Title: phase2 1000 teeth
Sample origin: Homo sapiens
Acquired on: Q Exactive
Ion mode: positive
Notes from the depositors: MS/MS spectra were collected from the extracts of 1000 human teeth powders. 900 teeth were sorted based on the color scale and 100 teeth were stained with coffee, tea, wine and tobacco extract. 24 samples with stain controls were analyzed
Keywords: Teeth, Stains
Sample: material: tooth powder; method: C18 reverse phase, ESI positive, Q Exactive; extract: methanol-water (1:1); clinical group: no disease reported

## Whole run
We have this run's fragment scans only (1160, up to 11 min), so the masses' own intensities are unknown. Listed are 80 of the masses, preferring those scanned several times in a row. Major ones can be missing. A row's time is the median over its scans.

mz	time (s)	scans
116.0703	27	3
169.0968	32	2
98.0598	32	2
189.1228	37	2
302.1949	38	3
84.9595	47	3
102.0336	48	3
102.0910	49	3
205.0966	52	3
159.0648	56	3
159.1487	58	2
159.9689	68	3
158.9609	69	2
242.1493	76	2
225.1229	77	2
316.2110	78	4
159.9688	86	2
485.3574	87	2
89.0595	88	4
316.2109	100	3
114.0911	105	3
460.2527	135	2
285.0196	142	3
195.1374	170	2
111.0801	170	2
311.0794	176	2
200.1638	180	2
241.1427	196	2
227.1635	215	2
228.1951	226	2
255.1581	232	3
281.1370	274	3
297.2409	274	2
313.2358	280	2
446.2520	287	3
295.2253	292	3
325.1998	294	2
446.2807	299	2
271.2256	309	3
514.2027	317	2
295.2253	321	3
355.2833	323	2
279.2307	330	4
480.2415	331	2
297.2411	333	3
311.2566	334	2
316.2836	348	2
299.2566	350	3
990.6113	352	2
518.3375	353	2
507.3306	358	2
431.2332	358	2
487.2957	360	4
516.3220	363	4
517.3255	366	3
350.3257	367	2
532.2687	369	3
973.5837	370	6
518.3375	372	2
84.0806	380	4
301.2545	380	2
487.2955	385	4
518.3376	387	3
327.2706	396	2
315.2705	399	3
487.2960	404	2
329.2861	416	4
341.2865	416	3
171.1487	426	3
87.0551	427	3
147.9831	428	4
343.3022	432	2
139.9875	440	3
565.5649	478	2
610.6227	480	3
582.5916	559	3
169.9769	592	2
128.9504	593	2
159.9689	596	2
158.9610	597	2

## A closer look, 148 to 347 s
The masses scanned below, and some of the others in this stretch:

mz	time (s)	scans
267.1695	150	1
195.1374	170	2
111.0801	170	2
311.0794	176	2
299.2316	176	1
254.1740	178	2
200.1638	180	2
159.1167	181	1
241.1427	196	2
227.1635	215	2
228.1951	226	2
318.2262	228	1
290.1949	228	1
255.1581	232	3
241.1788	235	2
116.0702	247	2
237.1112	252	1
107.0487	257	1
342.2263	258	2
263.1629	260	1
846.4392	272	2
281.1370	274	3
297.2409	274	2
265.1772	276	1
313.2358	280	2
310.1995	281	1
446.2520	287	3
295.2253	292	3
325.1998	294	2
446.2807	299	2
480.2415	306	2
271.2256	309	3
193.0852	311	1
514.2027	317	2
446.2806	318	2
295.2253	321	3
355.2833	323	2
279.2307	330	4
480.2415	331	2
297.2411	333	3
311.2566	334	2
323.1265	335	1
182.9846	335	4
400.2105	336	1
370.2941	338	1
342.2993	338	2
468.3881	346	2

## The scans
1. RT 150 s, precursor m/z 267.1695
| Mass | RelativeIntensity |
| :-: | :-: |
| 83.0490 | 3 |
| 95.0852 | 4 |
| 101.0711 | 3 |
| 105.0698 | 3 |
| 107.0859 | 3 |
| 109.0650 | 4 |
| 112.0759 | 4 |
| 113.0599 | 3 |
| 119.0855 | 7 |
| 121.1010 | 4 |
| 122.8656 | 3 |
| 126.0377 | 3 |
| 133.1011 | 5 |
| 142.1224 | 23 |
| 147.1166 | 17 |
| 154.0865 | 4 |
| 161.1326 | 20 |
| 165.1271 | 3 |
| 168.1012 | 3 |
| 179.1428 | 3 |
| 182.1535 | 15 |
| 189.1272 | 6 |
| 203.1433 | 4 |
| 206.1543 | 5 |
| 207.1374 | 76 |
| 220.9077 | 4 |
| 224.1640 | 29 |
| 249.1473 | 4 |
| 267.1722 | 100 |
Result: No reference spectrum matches. Formula candidates: C14H23N2O3+, score 0.69. If C14H23N2O3+: peaks explained: 224.1640 C13H22NO2+, 207.1374 C13H19O2+, 142.1224 C8H16NO+. Losses from the precursor: HNCO to 224.1640.

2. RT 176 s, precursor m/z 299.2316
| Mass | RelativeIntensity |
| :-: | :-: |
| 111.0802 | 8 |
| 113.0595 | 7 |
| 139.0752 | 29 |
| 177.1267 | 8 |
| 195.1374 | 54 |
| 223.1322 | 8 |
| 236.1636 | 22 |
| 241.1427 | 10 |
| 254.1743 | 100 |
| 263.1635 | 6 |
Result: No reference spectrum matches. Formula candidates: C16H31N2O3+, score 0.41. Losses from the precursor: C2H7N to 254.1743. By mass alone: 113.0595 C6H9O2+, 111.0802 C7H11O+.

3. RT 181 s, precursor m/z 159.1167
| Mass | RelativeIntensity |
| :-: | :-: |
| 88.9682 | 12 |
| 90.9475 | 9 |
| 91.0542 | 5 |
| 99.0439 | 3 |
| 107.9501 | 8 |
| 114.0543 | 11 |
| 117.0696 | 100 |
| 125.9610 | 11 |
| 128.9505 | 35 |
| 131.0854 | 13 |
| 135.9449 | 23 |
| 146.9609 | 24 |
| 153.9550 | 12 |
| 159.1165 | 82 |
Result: Tentative composition C12H15+. The call may need more than this one scan.

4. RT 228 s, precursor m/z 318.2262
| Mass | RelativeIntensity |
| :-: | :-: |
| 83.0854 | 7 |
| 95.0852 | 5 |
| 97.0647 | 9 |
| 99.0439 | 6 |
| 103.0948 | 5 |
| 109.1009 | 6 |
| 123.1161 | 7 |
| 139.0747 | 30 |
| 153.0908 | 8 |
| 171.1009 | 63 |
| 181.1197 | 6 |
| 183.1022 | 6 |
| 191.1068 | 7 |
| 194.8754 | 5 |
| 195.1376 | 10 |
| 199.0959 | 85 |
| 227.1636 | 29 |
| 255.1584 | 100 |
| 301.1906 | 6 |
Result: Tentative composition C16H32NO5+. This ion alone may not settle the call.

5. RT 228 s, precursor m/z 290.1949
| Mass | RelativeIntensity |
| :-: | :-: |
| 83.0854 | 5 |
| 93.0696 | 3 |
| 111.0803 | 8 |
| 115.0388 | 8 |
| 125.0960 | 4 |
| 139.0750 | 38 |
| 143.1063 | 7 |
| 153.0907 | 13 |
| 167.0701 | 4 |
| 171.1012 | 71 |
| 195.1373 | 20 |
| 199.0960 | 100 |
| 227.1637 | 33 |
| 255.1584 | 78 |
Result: Assigned product ions: 255.1584 C14H23O4+, 171.1012 C9H15O3+. C14H28NO5+; most likely C14H24O5 as [M+NH4]+. No structure assigned.

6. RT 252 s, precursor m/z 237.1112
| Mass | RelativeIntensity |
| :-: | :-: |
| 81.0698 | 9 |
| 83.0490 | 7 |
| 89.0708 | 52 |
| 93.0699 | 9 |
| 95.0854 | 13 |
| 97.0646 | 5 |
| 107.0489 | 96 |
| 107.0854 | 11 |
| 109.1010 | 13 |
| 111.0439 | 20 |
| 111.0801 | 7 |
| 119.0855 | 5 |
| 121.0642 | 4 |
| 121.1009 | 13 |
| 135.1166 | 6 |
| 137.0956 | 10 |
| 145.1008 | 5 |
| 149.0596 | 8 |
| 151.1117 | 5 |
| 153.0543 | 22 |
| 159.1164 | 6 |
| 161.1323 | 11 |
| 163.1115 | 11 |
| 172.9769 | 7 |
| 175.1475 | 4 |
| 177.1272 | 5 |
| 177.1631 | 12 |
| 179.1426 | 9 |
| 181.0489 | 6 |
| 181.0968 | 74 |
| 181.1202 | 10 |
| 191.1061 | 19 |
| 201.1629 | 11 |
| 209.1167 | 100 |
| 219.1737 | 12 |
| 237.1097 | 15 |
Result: C13H17O4+; most likely C13H16O4 as [M+H]+. No structure assigned.

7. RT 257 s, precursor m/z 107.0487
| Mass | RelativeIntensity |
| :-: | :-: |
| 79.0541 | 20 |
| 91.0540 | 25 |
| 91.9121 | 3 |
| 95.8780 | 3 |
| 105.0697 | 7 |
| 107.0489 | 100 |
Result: Ion formula C7H7O+; adduct and structure open.

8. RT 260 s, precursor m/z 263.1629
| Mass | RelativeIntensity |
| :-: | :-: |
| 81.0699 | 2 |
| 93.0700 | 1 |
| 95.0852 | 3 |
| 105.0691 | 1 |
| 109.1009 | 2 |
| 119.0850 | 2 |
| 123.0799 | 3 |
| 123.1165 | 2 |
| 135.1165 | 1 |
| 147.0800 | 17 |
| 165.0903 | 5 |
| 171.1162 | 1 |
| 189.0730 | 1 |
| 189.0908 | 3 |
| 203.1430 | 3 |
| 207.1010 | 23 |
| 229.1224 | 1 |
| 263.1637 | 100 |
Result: C16H23O3+; most likely C16H22O3 as [M+H]+. No structure assigned.

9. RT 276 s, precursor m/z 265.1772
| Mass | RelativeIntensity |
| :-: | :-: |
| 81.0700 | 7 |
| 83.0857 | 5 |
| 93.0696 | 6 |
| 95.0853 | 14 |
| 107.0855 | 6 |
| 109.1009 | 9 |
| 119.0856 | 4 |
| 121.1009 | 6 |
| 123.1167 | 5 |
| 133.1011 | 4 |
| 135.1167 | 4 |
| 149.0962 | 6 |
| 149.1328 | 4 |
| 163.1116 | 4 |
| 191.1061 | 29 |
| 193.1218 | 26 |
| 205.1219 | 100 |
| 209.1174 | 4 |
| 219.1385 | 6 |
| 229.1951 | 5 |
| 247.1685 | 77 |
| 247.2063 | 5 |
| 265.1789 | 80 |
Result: Assigned ions: 247.1685 C16H23O2+, 205.1219 C13H17O2+, 193.1218 C12H17O2+, 191.1061 C12H15O2+. C16H25O3+; most likely C16H24O3 as [M+H]+. No structure assigned.

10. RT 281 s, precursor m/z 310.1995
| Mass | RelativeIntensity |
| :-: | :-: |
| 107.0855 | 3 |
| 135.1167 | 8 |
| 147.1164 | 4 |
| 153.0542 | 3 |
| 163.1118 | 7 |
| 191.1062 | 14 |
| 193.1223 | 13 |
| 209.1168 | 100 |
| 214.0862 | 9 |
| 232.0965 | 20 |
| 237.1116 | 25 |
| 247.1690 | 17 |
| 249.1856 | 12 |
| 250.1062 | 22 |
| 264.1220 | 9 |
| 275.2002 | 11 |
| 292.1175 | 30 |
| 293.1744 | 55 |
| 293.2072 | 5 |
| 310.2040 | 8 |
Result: C17H28NO4+; most likely C17H24O4 as [M+NH4]+. No structure assigned.

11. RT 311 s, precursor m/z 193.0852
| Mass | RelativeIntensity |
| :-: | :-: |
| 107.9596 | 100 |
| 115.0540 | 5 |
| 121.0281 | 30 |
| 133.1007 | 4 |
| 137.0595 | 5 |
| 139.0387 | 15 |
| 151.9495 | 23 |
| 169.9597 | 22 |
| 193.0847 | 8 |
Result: Ion formula C11H13O3+; adduct and structure open. This scan alone may not settle the call. Some main peaks are unassigned, so the spectrum may be mixed.

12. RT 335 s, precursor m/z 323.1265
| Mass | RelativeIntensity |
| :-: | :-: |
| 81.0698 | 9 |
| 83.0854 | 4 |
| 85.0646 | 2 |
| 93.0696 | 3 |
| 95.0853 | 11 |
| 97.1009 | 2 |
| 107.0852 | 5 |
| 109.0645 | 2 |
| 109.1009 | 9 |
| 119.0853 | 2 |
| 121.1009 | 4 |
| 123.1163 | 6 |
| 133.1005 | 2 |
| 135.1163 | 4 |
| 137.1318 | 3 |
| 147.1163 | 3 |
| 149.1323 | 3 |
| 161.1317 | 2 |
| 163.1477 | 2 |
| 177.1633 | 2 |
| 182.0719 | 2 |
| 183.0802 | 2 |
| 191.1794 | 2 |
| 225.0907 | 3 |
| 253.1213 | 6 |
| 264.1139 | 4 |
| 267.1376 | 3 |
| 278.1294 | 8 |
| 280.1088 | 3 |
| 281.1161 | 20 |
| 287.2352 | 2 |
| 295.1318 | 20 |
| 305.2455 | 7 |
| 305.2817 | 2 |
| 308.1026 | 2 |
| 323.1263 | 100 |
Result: Ion formula C20H19O4+; adduct and structure open.

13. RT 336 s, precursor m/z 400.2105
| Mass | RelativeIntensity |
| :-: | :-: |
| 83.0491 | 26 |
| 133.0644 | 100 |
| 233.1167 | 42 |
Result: C23H30NO5+; most likely C23H26O5 as [M+NH4]+. No structure assigned. Class: Benzene and substituted derivatives.

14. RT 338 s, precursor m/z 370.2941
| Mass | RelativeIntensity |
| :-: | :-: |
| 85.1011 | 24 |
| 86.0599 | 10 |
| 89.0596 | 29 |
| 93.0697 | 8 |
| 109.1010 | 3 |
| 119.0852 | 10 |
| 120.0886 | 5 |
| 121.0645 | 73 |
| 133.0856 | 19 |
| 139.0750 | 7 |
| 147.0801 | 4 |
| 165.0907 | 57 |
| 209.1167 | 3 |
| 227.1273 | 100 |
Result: Fragments: 227.1273 C12H19O4+, 165.0907 C10H13O2+, 121.0645 C8H9O+. Ion formula C21H40NO4+; adduct and structure open. Class: Phenol ethers.

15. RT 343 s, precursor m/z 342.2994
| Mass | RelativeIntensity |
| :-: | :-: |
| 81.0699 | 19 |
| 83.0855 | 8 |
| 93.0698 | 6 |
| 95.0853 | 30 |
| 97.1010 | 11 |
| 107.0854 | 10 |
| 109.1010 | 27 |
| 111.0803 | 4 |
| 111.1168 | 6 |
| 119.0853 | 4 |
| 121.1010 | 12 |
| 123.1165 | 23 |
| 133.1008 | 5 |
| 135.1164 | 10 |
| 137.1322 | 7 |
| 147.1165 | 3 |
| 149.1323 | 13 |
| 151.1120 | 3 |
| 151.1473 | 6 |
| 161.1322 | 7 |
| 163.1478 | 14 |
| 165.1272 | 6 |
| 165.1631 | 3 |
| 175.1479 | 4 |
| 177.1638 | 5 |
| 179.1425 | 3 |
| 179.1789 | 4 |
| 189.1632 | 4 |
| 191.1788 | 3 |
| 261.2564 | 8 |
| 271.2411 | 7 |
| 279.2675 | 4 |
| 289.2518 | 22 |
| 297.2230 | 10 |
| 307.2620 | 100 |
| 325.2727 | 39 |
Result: Assigned ions: 325.2727 C20H37O3+, 307.2620 C20H35O2+, 289.2518 C20H33O+, 123.1165 C9H15+, 109.1010 C8H13+, 95.0853 C7H11+. Tentatively the lipid FA 20:2;O (C20H36O3, [M+NH4]+).

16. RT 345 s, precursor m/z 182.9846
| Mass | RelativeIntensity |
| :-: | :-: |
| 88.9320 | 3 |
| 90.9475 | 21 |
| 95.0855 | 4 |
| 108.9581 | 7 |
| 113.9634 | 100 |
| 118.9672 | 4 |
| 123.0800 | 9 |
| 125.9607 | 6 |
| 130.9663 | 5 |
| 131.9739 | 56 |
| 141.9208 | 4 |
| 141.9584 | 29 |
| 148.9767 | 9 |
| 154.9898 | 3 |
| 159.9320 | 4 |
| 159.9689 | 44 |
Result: Reads as inorganic or metal-containing ion.

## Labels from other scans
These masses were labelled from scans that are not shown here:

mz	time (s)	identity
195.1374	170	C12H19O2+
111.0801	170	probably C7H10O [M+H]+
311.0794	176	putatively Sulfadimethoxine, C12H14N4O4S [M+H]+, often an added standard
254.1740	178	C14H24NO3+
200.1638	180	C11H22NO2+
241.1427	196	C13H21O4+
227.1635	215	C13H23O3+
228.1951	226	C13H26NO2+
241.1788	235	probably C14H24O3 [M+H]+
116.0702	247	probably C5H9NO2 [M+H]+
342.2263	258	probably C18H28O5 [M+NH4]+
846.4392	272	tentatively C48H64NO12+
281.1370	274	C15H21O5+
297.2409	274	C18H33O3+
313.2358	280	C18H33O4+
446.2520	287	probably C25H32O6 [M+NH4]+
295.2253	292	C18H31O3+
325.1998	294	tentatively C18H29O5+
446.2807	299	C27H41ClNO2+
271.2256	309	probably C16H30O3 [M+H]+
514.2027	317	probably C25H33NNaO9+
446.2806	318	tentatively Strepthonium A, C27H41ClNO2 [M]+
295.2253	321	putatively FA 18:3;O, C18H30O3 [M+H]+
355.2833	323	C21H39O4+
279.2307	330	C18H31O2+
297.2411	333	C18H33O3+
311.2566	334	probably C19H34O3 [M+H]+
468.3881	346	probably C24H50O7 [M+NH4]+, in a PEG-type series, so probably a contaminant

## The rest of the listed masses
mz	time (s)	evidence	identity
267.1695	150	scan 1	unknown
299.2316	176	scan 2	unknown
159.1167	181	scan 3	tentatively C12H15+
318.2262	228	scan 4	tentatively C16H32NO5+
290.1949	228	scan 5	probably C14H24O5 [M+NH4]+
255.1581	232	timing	probably [M+H-H2O]+ of the molecule that gives 290.1949 (C14H24O5)
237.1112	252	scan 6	probably C13H16O4 [M+H]+
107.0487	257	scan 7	probably C7H7O+
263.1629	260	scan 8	probably C16H22O3 [M+H]+
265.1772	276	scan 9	probably C16H24O3 [M+H]+
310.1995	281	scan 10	probably C17H24O4 [M+NH4]+
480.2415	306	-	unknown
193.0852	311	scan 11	probably C11H13O3+ (the spectrum may be mixed)
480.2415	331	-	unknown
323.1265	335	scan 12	C20H19O4+
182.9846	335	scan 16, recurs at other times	probably an inorganic or metal-containing ion (perhaps background, or a peak's tail)
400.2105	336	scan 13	probably C23H26O5 [M+NH4]+
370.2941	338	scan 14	C21H40NO4+, in a PEG-type series, so probably a contaminant
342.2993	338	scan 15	tentatively FA 20:2;O, C20H36O3 [M+NH4]+

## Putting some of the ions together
- At 228 s, 2 masses probably come from one molecule, C14H24O5: 290.1949 [M+NH4]+ and 255.1581 [M+H-H2O]+.